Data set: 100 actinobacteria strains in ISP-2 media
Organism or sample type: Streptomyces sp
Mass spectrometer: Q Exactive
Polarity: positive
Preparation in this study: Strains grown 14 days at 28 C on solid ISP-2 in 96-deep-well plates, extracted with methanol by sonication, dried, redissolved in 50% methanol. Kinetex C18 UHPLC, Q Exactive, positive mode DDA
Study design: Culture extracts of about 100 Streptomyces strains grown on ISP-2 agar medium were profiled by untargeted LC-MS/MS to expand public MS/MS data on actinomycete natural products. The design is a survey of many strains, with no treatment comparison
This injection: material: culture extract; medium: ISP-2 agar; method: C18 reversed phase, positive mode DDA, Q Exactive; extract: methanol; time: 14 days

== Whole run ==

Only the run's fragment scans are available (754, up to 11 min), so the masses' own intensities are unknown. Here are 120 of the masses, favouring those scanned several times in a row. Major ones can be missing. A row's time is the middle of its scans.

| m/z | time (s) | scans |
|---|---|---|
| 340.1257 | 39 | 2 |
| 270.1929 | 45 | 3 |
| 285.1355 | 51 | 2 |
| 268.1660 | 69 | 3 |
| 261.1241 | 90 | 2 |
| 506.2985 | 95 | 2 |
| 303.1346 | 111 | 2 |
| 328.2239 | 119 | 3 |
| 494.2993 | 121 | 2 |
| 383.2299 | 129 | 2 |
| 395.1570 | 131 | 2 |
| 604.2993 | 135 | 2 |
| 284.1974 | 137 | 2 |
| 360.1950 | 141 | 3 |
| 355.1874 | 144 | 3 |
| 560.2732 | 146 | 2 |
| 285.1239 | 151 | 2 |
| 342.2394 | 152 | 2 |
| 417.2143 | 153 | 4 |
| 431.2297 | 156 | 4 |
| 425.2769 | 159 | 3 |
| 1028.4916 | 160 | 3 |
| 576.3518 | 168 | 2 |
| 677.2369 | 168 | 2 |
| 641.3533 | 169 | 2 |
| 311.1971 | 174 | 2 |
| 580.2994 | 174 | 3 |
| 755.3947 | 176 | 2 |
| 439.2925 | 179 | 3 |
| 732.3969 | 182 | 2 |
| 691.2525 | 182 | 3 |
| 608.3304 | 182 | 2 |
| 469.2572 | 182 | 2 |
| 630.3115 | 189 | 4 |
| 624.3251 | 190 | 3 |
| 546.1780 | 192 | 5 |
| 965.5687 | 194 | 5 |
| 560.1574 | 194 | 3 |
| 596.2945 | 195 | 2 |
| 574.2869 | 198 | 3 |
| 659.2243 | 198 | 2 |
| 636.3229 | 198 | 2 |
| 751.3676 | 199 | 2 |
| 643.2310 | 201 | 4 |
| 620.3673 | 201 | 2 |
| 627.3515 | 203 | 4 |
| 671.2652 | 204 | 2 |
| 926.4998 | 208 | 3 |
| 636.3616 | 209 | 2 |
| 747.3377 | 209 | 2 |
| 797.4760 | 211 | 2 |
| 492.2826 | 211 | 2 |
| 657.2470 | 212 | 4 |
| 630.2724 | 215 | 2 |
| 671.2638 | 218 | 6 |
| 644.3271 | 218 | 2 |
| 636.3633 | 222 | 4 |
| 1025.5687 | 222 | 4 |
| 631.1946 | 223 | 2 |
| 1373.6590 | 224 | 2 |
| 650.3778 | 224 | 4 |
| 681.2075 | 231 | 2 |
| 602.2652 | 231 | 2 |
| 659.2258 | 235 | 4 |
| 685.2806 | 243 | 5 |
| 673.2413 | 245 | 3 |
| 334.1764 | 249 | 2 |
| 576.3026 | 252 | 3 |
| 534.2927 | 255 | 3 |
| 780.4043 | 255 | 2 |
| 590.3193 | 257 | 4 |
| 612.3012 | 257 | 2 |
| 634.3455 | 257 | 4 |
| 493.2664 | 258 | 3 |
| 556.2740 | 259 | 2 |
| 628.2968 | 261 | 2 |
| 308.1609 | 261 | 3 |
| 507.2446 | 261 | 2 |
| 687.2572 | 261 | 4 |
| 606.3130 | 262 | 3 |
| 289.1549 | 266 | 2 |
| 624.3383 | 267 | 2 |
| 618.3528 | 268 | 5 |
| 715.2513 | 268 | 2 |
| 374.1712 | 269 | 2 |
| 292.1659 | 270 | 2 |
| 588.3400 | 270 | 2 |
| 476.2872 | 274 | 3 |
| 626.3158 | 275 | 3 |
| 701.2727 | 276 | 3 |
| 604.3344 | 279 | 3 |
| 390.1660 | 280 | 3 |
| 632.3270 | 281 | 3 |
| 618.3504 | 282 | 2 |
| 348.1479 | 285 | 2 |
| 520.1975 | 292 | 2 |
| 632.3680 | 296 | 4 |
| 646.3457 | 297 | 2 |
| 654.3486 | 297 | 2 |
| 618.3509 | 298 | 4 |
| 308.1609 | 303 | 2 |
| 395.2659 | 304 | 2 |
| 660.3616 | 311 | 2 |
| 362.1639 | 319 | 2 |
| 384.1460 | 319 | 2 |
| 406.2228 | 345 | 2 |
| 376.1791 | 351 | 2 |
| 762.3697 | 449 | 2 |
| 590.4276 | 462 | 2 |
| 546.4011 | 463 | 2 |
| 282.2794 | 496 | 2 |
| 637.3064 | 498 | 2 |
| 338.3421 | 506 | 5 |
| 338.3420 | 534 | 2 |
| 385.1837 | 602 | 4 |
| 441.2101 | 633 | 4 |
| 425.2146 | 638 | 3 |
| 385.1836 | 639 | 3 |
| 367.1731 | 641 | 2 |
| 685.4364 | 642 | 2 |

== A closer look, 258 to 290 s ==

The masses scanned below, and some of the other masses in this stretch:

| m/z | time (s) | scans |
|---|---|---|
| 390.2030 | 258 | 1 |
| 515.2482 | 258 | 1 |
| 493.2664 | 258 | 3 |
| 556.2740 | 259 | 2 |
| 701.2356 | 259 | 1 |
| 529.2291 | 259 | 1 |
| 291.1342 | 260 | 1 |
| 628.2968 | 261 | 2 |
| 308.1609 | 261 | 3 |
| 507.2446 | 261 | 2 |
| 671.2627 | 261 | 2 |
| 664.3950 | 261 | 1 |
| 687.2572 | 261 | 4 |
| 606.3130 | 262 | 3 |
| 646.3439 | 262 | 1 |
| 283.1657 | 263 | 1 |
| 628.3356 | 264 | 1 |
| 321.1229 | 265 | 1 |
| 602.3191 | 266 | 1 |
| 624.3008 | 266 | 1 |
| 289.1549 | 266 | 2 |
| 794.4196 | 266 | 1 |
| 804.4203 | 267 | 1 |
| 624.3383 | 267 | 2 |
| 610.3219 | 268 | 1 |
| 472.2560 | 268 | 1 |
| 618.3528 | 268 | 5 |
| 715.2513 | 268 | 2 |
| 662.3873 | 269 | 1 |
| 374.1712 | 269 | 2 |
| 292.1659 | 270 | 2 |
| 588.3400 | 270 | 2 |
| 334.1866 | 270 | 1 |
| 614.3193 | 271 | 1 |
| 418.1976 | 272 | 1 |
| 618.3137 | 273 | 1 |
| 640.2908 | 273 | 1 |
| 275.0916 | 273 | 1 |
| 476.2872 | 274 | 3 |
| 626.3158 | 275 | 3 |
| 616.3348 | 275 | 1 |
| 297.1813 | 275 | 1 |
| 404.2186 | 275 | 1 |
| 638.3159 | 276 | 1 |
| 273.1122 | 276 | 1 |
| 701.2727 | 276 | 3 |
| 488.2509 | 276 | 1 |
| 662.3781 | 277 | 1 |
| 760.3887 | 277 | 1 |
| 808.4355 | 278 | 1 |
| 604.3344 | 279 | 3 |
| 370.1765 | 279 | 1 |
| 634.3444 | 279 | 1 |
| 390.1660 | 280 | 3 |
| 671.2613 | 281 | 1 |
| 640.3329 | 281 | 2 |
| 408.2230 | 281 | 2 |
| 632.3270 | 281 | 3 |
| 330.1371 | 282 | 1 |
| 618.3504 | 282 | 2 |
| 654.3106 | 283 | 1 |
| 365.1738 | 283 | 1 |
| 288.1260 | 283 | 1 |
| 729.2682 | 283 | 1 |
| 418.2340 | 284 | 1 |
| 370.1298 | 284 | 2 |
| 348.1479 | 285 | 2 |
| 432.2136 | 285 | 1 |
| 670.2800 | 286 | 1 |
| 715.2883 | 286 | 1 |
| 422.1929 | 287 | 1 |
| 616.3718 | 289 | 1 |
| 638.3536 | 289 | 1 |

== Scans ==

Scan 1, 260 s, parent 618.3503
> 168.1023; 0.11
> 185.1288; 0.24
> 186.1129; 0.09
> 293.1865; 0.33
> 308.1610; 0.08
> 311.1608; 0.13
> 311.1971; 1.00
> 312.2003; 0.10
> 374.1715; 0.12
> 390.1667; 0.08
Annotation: Tentative composition C31H48N5O8+.
Peak formulas, by exact mass:
  168.1023 C9H14NO2+
  185.1288 C9H17N2O2+
  186.1129 C9H16NO3+
  293.1865 C16H25N2O3+
  308.1610 C15H22N3O4+
  311.1608 C15H23N2O5+
  311.1971 C16H27N2O4+
  374.1715 C19H24N3O5+
  390.1667 C19H24N3O6+

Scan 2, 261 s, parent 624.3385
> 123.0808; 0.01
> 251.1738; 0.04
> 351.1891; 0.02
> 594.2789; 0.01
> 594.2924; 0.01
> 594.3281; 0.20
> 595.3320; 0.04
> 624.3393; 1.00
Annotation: Precursor loses CH2O to 594.3281. Candidate ion formulas, none certain: C32H50NO11+, score 0.43. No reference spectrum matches.

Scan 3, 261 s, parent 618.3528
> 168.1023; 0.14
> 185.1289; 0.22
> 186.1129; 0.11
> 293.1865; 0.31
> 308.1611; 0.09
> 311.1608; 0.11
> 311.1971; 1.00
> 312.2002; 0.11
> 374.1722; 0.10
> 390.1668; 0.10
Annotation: Tentative composition C31H48N5O8+.
Peak formulas, by exact mass:
  168.1023 C9H14NO2+
  185.1289 C9H17N2O2+
  186.1129 C9H16NO3+
  293.1865 C16H25N2O3+
  308.1611 C15H22N3O4+
  311.1608 C15H23N2O5+
  311.1971 C16H27N2O4+
  374.1722 C19H24N3O5+
  390.1668 C19H24N3O6+

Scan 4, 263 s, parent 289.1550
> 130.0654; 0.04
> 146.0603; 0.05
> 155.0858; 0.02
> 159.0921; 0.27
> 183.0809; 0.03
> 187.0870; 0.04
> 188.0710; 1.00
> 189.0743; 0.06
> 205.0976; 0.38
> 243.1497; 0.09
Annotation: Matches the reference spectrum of Trp-C5:0. Formula C16H20N2O3, ion [M+H]+, structure CCCCC(=O)NC(Cc1c[nH]c2ccccc12)C(=O)O.
Peak formulas, by exact mass:
  130.0654 C9H8N+ indolylmethyl (quinolinium)
  146.0603 C9H8NO+
  159.0921 C10H11N2+ tryptophan immonium
  187.0870 C11H11N2O+
  188.0710 C11H10NO2+ from *C(Cc1c[nH]c2ccccc12)C(=O)O
  205.0976 C11H13N2O2+ from *NC(Cc1c[nH]c2ccccc12)C(=O)O
  243.1497 C15H19N2O+

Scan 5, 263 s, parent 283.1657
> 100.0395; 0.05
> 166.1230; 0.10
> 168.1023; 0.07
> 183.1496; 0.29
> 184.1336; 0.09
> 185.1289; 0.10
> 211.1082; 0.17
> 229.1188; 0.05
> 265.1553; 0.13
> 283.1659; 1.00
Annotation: Tentative composition C14H23N2O4+.
Peak formulas, by exact mass:
  100.0395 C4H6NO2+
  166.1230 C10H16NO+
  168.1023 C9H14NO2+
  183.1496 C10H19N2O+
  184.1336 C10H18NO2+
  185.1289 C9H17N2O2+
  211.1082 C10H15N2O3+
  229.1188 C10H17N2O4+
  265.1553 C14H21N2O3+
  283.1659 C14H23N2O4+ precursor

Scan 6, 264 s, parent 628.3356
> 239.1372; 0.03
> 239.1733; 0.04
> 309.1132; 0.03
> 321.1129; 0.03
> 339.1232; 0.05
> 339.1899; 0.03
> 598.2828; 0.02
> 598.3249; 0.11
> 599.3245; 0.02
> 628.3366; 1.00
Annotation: Precursor loses CH2O to 598.3249. No confident formula. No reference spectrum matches.

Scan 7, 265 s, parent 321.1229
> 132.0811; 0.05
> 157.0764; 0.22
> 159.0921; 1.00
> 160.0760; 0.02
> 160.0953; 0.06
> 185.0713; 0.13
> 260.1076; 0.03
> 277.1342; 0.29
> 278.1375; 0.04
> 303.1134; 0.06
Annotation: Likely formula C19H16N2O3 ([M+H]+, ion C19H17N2O3+).
Peak formulas, by exact mass:
  132.0811 C9H10N+
  157.0764 C10H9N2+
  159.0921 C10H11N2+
  185.0713 C11H9N2O+
  277.1342 C18H17N2O+
  303.1134 C19H15N2O2+

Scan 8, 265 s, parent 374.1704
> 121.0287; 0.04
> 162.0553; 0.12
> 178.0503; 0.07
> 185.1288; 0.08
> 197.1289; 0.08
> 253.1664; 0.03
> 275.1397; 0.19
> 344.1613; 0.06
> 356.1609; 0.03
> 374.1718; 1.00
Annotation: Likely formula C19H23N3O5 ([M+H]+, ion C19H24N3O5+).
Peak formulas, by exact mass:
  121.0287 C7H5O2+
  162.0553 C9H8NO2+
  178.0503 C9H8NO3+
  185.1288 C9H17N2O2+
  197.1289 C10H17N2O2+
  275.1397 C15H19N2O3+
  344.1613 C18H22N3O4+
  356.1609 C19H22N3O4+
  374.1718 C19H24N3O5+ precursor

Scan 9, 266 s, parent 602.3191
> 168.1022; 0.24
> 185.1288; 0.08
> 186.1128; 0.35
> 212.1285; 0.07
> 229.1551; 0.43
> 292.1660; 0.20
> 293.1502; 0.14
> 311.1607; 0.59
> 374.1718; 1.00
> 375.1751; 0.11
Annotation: Likely formula C30H43N5O8 ([M+H]+, ion C30H44N5O8+).
Peak formulas, by exact mass:
  168.1022 C9H14NO2+
  185.1288 C9H17N2O2+
  186.1128 C9H16NO3+
  212.1285 C11H18NO3+
  229.1551 C11H21N2O3+
  292.1660 C15H22N3O3+
  293.1502 C15H21N2O4+
  311.1607 C15H23N2O5+
  374.1718 C19H24N3O5+

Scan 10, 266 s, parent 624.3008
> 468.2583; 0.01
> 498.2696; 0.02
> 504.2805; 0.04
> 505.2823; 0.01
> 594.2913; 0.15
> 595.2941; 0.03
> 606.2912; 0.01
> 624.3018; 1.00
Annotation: Elutes with scan 9, and the two masses fit one molecule, C30H43N5O8, as [M+H]+ there and [M+Na]+ here. So this ion is probably C30H43N5NaO8+.
Peak formulas, by exact mass:
  594.2913 C29H41N5NaO7+
  606.2912 C30H41N5NaO7+
  624.3018 C30H43N5NaO8+ precursor

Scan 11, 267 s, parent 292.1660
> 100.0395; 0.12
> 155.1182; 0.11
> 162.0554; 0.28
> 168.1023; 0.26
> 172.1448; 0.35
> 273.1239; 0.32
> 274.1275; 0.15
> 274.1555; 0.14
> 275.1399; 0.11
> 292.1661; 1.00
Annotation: Tentative composition C15H22N3O3+.
Peak formulas, by exact mass:
  100.0395 C4H6NO2+
  155.1182 C8H15N2O+
  162.0554 C9H8NO2+
  168.1023 C9H14NO2+
  172.1448 C8H18N3O+
  274.1555 C15H20N3O2+
  275.1399 C15H19N2O3+
  292.1661 C15H22N3O3+ precursor

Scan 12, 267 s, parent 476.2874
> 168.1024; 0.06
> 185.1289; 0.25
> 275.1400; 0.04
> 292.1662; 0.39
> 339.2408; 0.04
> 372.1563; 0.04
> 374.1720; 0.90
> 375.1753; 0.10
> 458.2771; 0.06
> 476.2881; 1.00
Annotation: Likely formula C24H37N5O5 ([M+H]+, ion C24H38N5O5+).
Peak formulas, by exact mass:
  168.1024 C9H14NO2+
  185.1289 C9H17N2O2+
  275.1400 C15H19N2O3+
  292.1662 C15H22N3O3+
  374.1720 C19H24N3O5+
  458.2771 C24H36N5O4+
  476.2881 C24H38N5O5+ precursor
Chance of each structure for C24H37N5O5 [M+H]+:
  NCCCCCNC(=O)CCC(=O)NCCCCCNC(=O)C1COC(c2ccccc2O)=N1 (in silico): 13%
  not listed: 87%

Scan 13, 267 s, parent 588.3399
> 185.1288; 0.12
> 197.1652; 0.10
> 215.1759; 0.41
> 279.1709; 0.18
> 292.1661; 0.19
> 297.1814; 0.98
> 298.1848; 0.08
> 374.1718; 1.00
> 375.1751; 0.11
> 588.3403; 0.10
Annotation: Likely formula C30H45N5O7 ([M+H]+, ion C30H46N5O7+).
Peak formulas, by exact mass:
  185.1288 C9H17N2O2+
  197.1652 C11H21N2O+
  215.1759 C11H23N2O2+
  279.1709 C15H23N2O3+
  292.1661 C15H22N3O3+
  297.1814 C15H25N2O4+
  374.1718 C19H24N3O5+
  588.3403 C30H46N5O7+ precursor

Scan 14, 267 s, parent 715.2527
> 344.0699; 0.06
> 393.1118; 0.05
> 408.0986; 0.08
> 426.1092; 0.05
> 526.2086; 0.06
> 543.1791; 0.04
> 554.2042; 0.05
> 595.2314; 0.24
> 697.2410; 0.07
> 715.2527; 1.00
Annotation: Precursor loses H2O to 697.2410. Candidate ion formulas, none certain: C29H44N2NaO17+, score 0.10. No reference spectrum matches.

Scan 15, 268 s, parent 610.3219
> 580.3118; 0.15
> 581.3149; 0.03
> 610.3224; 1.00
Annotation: Comes out with scan 13, and together they fit one molecule, C30H45N5O7, as [M+H]+ there and [M+Na]+ here. The ion is then C30H45N5NaO7+.
Peak formulas, by exact mass:
  580.3118 C29H43N5NaO6+
  610.3224 C30H45N5NaO7+ precursor

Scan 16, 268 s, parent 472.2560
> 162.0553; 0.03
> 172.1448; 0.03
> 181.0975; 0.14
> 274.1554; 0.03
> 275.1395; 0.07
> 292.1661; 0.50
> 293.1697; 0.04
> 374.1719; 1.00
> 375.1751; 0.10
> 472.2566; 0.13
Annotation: No confident formula. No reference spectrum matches.

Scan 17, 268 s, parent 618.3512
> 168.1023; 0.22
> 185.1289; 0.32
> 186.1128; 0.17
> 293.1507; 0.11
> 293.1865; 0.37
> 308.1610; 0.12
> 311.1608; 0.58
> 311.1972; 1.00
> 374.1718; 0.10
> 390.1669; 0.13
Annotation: Tentative composition C31H48N5O8+.
Peak formulas, by exact mass:
  168.1023 C9H14NO2+
  185.1289 C9H17N2O2+
  186.1128 C9H16NO3+
  293.1507 C15H21N2O4+
  293.1865 C16H25N2O3+
  308.1610 C15H22N3O4+
  311.1608 C15H23N2O5+
  311.1972 C16H27N2O4+
  374.1718 C19H24N3O5+
  390.1669 C19H24N3O6+

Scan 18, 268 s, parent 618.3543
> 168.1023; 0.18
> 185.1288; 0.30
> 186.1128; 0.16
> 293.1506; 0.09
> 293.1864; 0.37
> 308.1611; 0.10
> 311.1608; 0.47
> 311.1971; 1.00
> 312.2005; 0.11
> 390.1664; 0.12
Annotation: Tentative composition C31H48N5O8+.
Peak formulas, by exact mass:
  168.1023 C9H14NO2+
  185.1288 C9H17N2O2+
  186.1128 C9H16NO3+
  293.1506 C15H21N2O4+
  293.1864 C16H25N2O3+
  308.1611 C15H22N3O4+
  311.1608 C15H23N2O5+
  311.1971 C16H27N2O4+
  390.1664 C19H24N3O6+

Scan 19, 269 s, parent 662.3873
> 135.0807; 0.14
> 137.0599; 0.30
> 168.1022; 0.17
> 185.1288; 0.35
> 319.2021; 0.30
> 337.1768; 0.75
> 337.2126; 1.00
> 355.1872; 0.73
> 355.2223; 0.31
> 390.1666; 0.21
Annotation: Low-mass fragments fit 135.0807 C9H11O+. No confident formula. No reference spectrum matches.

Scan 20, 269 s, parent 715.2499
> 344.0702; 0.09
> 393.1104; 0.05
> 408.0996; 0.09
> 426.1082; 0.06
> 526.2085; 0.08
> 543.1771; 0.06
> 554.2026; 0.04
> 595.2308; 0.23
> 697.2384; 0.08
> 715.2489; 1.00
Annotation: Precursor loses H2O to 697.2384. Candidate ion formulas, none certain: C38H39N2O12+, score 0.38. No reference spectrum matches.

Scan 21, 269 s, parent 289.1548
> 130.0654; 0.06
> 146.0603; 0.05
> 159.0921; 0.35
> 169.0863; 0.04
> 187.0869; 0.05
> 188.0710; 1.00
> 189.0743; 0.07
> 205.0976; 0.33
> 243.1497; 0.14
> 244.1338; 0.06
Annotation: Level 3: C16H20N2O3 | [M+H]+ | Trp-C5:0 or isomer | CCCCC(=O)NC(Cc1c[nH]c2ccccc12)C(=O)O.
Peak formulas, by exact mass:
  130.0654 C9H8N+
  146.0603 C9H8NO+
  159.0921 C10H11N2+
  187.0869 C11H11N2O+
  188.0710 C11H10NO2+
  205.0976 C11H13N2O2+
  243.1497 C15H19N2O+

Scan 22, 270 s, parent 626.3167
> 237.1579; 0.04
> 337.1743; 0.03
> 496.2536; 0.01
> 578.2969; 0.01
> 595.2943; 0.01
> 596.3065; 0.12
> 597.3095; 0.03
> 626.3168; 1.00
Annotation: Likely formula C30H45N5O8 ([M+Na]+, ion C30H45N5NaO8+).
Peak formulas, by exact mass:
  237.1579 C11H22N2NaO2+
  578.2969 C29H41N5NaO6+
  596.3065 C29H43N5NaO7+
  626.3168 C30H45N5NaO8+ precursor

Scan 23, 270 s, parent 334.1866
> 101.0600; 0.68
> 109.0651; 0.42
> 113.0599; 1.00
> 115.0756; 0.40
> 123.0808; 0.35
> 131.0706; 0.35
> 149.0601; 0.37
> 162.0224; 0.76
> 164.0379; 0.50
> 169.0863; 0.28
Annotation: Tentative composition C15H28NO7+.
Peak formulas, by exact mass:
  101.0600 C5H9O2+
  109.0651 C7H9O+
  113.0599 C6H9O2+
  115.0756 C6H11O2+
  123.0808 C8H11O+
  131.0706 C6H11O3+
  149.0601 C9H9O2+
  169.0863 C9H13O3+

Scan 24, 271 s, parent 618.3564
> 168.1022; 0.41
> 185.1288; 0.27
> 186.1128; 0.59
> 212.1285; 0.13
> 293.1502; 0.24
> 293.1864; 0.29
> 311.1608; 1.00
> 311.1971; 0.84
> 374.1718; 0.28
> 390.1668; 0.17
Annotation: No confident formula. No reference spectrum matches.

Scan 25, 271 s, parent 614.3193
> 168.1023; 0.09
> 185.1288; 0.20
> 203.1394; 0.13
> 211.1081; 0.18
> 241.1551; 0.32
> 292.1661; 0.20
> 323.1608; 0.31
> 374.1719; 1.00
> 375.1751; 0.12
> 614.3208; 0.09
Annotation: No confident formula. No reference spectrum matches.

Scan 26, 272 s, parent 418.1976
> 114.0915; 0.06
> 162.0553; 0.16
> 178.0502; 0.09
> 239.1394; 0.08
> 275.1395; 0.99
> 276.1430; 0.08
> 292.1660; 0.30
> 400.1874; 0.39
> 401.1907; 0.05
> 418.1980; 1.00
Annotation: Likely formula C21H27N3O6 ([M+H]+, ion C21H28N3O6+).
Peak formulas, by exact mass:
  114.0915 C6H12NO+
  162.0553 C9H8NO2+
  178.0502 C9H8NO3+
  239.1394 C12H19N2O3+
  275.1395 C15H19N2O3+
  292.1660 C15H22N3O3+
  400.1874 C21H26N3O5+
  418.1980 C21H28N3O6+ precursor

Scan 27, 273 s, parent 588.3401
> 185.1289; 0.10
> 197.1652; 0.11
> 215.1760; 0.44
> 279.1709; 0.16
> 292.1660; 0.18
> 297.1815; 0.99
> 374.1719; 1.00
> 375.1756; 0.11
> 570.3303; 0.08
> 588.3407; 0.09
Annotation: Likely formula C30H45N5O7 ([M+H]+, ion C30H46N5O7+).
Peak formulas, by exact mass:
  185.1289 C9H17N2O2+
  197.1652 C11H21N2O+
  215.1760 C11H23N2O2+
  279.1709 C15H23N2O3+
  292.1660 C15H22N3O3+
  297.1815 C15H25N2O4+
  374.1719 C19H24N3O5+
  570.3303 C30H44N5O6+
  588.3407 C30H46N5O7+ precursor

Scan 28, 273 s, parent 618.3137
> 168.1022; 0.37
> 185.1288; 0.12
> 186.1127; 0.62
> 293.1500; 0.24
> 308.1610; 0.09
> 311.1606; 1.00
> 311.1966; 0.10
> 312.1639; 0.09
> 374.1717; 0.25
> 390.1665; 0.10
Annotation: Likely formula C30H43N5O9 ([M+H]+, ion C30H44N5O9+).
Peak formulas, by exact mass:
  168.1022 C9H14NO2+
  185.1288 C9H17N2O2+
  186.1127 C9H16NO3+
  293.1500 C15H21N2O4+
  308.1610 C15H22N3O4+
  311.1606 C15H23N2O5+
  311.1966 C16H27N2O4+
  374.1717 C19H24N3O5+
  390.1665 C19H24N3O6+

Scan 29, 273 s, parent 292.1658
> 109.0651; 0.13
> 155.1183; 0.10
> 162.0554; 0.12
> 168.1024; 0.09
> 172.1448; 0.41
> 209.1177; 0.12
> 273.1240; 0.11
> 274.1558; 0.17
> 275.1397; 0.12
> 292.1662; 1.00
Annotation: Tentative composition C15H22N3O3+.
Peak formulas, by exact mass:
  109.0651 C7H9O+
  155.1183 C8H15N2O+
  162.0554 C9H8NO2+
  168.1024 C9H14NO2+
  172.1448 C8H18N3O+
  209.1177 C12H17O3+
  274.1558 C15H20N3O2+
  275.1397 C15H19N2O3+
  292.1662 C15H22N3O3+ precursor

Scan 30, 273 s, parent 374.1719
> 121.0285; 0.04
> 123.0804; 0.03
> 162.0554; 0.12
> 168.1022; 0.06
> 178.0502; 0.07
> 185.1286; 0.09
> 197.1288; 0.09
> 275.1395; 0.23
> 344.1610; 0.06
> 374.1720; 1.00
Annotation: Likely formula C19H23N3O5 ([M+H]+, ion C19H24N3O5+).
Peak formulas, by exact mass:
  121.0285 C7H5O2+
  123.0804 C8H11O+
  162.0554 C9H8NO2+
  168.1022 C9H14NO2+
  178.0502 C9H8NO3+
  185.1286 C9H17N2O2+
  197.1288 C10H17N2O2+
  275.1395 C15H19N2O3+
  344.1610 C18H22N3O4+
  374.1720 C19H24N3O5+ precursor

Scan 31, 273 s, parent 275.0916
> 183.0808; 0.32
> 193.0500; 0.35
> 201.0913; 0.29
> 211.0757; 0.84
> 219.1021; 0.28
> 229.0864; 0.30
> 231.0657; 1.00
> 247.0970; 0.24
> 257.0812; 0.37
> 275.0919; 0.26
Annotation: Composition C15H15O5+; not identified further.
Peak formulas, by exact mass:
  183.0808 C13H11O+
  193.0500 C10H9O4+
  201.0913 C13H13O2+
  211.0757 C14H11O2+
  219.1021 C13H15O3+
  229.0864 C14H13O3+
  231.0657 C13H11O4+
  247.0970 C14H15O4+
  257.0812 C15H13O4+
  275.0919 C15H15O5+ precursor

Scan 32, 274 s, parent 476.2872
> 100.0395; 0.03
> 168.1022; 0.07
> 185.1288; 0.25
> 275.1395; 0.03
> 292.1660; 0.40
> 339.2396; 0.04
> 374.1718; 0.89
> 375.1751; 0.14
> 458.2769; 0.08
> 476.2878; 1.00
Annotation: Likely formula C24H37N5O5 ([M+H]+, ion C24H38N5O5+).
Peak formulas, by exact mass:
  168.1022 C9H14NO2+
  185.1288 C9H17N2O2+
  292.1660 C15H22N3O3+
  339.2396 C17H31N4O3+
  374.1718 C19H24N3O5+
  458.2769 C24H36N5O4+
  476.2878 C24H38N5O5+ precursor
Chance of each structure for C24H37N5O5 [M+H]+:
  NCCCCCNC(=O)CCC(=O)NCCCCCNC(=O)C1COC(c2ccccc2O)=N1 (in silico): 13%
  not listed: 87%

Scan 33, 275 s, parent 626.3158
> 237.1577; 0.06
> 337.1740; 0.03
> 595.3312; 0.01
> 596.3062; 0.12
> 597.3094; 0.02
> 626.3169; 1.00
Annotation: Likely formula C30H45N5O8 ([M+Na]+, ion C30H45N5NaO8+).
Peak formulas, by exact mass:
  237.1577 C11H22N2NaO2+
  596.3062 C29H43N5NaO7+
  626.3169 C30H45N5NaO8+ precursor

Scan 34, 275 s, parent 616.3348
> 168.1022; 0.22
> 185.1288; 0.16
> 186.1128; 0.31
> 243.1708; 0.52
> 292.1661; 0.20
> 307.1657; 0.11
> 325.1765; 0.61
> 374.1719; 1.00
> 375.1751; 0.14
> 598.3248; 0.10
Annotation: Tentative composition C31H46N5O8+. Another ion of the same compound would help confirm this.
Peak formulas, by exact mass:
  168.1022 C9H14NO2+
  185.1288 C9H17N2O2+
  186.1128 C9H16NO3+
  243.1708 C12H23N2O3+
  292.1661 C15H22N3O3+
  307.1657 C16H23N2O4+
  325.1765 C16H25N2O5+
  374.1719 C19H24N3O5+
  598.3248 C31H44N5O7+

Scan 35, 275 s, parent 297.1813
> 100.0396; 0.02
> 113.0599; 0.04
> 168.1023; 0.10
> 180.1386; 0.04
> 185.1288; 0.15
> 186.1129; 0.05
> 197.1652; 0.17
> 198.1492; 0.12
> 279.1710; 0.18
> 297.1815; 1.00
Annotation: Composition C15H25N2O4+; not identified further.
Peak formulas, by exact mass:
  100.0396 C4H6NO2+
  113.0599 C6H9O2+
  168.1023 C9H14NO2+
  180.1386 C11H18NO+
  185.1288 C9H17N2O2+
  186.1129 C9H16NO3+
  197.1652 C11H21N2O+
  198.1492 C11H20NO2+
  279.1710 C15H23N2O3+
  297.1815 C15H25N2O4+ precursor

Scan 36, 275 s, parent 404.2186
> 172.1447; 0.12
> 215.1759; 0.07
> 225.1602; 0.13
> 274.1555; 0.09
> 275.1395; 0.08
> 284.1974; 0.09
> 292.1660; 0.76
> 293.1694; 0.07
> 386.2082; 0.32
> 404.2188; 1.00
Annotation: Likely formula C21H29N3O5 ([M+H]+, ion C21H30N3O5+).
Peak formulas, by exact mass:
  172.1447 C8H18N3O+
  215.1759 C11H23N2O2+
  225.1602 C12H21N2O2+
  274.1555 C15H20N3O2+
  275.1395 C15H19N2O3+
  284.1974 C14H26N3O3+
  292.1660 C15H22N3O3+
  386.2082 C21H28N3O4+
  404.2188 C21H30N3O5+ precursor

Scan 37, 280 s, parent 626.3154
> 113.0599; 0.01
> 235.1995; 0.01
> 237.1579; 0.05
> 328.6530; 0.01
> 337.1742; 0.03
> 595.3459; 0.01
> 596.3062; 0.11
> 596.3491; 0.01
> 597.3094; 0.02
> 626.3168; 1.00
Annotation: Likely formula C30H45N5O8 ([M+Na]+, ion C30H45N5NaO8+).
Peak formulas, by exact mass:
  113.0599 C6H9O2+
  237.1579 C11H22N2NaO2+
  596.3062 C29H43N5NaO7+
  626.3168 C30H45N5NaO8+ precursor

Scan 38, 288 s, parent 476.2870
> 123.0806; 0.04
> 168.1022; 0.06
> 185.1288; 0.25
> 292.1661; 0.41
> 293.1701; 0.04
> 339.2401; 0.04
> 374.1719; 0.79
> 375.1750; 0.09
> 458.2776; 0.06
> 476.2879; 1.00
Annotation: Likely formula C24H37N5O5 ([M+H]+, ion C24H38N5O5+).
Peak formulas, by exact mass:
  123.0806 C8H11O+
  168.1022 C9H14NO2+
  185.1288 C9H17N2O2+
  292.1661 C15H22N3O3+
  339.2401 C17H31N4O3+
  374.1719 C19H24N3O5+
  458.2776 C24H36N5O4+
  476.2879 C24H38N5O5+ precursor
Chance of each structure for C24H37N5O5 [M+H]+:
  NCCCCCNC(=O)CCC(=O)NCCCCCNC(=O)C1COC(c2ccccc2O)=N1 (in silico): 13%
  not listed: 87%

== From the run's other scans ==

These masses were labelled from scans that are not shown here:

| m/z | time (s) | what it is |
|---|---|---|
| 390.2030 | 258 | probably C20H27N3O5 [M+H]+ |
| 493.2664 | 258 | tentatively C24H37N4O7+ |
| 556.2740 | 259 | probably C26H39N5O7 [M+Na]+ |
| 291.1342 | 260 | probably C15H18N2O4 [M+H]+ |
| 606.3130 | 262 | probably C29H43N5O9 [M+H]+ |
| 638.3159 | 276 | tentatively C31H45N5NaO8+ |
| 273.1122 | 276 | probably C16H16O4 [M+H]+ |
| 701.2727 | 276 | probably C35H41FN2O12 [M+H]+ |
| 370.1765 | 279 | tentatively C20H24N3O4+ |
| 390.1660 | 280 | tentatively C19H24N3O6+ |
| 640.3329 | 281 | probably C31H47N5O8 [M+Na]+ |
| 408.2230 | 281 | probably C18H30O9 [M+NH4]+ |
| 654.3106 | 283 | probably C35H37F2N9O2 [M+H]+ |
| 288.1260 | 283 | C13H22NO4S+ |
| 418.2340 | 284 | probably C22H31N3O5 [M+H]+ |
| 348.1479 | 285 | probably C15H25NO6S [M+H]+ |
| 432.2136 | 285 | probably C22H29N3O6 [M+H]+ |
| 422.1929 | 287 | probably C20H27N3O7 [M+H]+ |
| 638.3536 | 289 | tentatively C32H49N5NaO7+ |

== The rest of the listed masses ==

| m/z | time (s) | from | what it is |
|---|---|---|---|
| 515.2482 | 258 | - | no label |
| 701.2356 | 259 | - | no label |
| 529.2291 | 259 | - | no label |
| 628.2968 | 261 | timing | probably [M+Na]+ of the molecule that gives 606.3130 (C29H43N5O9) |
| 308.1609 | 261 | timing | probably [M+NH4]+ of the molecule that gives 291.1342 (C15H18N2O4) |
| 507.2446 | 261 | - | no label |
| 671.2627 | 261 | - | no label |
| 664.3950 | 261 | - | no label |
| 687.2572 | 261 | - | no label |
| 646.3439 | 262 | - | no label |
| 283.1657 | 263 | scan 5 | tentatively C14H23N2O4+ |
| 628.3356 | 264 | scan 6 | no label |
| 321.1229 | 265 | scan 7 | probably C19H16N2O3 [M+H]+ |
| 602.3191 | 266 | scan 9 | probably C30H43N5O8 [M+H]+ |
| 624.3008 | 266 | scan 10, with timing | probably [M+Na]+ of the molecule that gives 602.3191 (C30H43N5O8) |
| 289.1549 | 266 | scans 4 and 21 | putatively Trp-C5:0, C16H20N2O3 [M+H]+ |
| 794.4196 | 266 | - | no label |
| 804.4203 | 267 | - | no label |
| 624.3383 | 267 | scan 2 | no label |
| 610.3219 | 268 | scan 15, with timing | probably [M+Na]+ of the molecule that gives 588.3400 (C30H45N5O7) |
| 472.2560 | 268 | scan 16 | no label |
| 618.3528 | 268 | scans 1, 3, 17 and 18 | tentatively C31H48N5O8+ |
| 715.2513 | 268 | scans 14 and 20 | no label |
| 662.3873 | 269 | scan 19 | no label |
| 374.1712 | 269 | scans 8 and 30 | probably C19H23N3O5 [M+H]+ |
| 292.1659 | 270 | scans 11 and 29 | tentatively C15H22N3O3+ |
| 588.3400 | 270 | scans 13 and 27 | probably C30H45N5O7 [M+H]+ |
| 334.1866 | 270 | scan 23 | tentatively C15H28NO7+ |
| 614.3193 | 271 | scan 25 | no label |
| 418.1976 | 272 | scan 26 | probably C21H27N3O6 [M+H]+ |
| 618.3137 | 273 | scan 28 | probably C30H43N5O9 [M+H]+ |
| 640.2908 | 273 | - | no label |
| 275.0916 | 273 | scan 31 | C15H15O5+ |
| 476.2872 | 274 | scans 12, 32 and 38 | probably C24H37N5O5 [M+H]+ |
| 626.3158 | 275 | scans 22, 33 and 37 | probably C30H45N5O8 [M+Na]+ |
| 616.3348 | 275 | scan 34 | tentatively C31H46N5O8+ |
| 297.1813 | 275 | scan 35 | C15H25N2O4+ |
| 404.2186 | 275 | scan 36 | probably C21H29N3O5 [M+H]+ |
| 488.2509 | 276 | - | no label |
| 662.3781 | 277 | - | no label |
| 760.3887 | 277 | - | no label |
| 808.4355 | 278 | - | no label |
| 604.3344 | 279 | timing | probably [M+H]+ of the molecule that gives 626.3158 (C30H45N5O8) |
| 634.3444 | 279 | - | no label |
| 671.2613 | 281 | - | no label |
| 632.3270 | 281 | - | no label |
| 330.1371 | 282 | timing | probably [M+H-H2O]+ of the molecule that gives 348.1479 (C15H25NO6S) |
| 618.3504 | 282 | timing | probably [M+H]+ of the molecule that gives 640.3329 (C31H47N5O8) |
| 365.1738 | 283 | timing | probably [M+NH4]+ of the molecule that gives 348.1479 (C15H25NO6S) |
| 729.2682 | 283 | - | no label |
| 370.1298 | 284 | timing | probably [M+Na]+ of the molecule that gives 348.1479 (C15H25NO6S) |
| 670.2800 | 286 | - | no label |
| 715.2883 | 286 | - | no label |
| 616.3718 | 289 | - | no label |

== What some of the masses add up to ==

- At 260 s, 2 masses probably come from one molecule, C15H18N2O4: 291.1342 [M+H]+ and 308.1609 [M+NH4]+.
- At 262 s, 2 masses probably come from one molecule, C29H43N5O9: 606.3130 [M+H]+ and 628.2968 [M+Na]+.
- At 266 s, 2 masses probably come from one molecule, C30H43N5O8: 602.3191 [M+H]+ and 624.3008 [M+Na]+.
- At 270 s, 2 masses probably come from one molecule, C30H45N5O7: 588.3400 [M+H]+ and 610.3219 [M+Na]+.
- At 275 s, 2 masses probably come from one molecule, C30H45N5O8: 626.3158 [M+Na]+ and 604.3344 [M+H]+.
- At 281 s, 2 masses probably come from one molecule, C31H47N5O8: 640.3329 [M+Na]+ and 618.3504 [M+H]+.
- At 285 s, 4 masses probably come from one molecule, C15H25NO6S: 348.1479 [M+H]+, 370.1298 [M+Na]+, 365.1738 [M+NH4]+ and 330.1371 [M+H-H2O]+.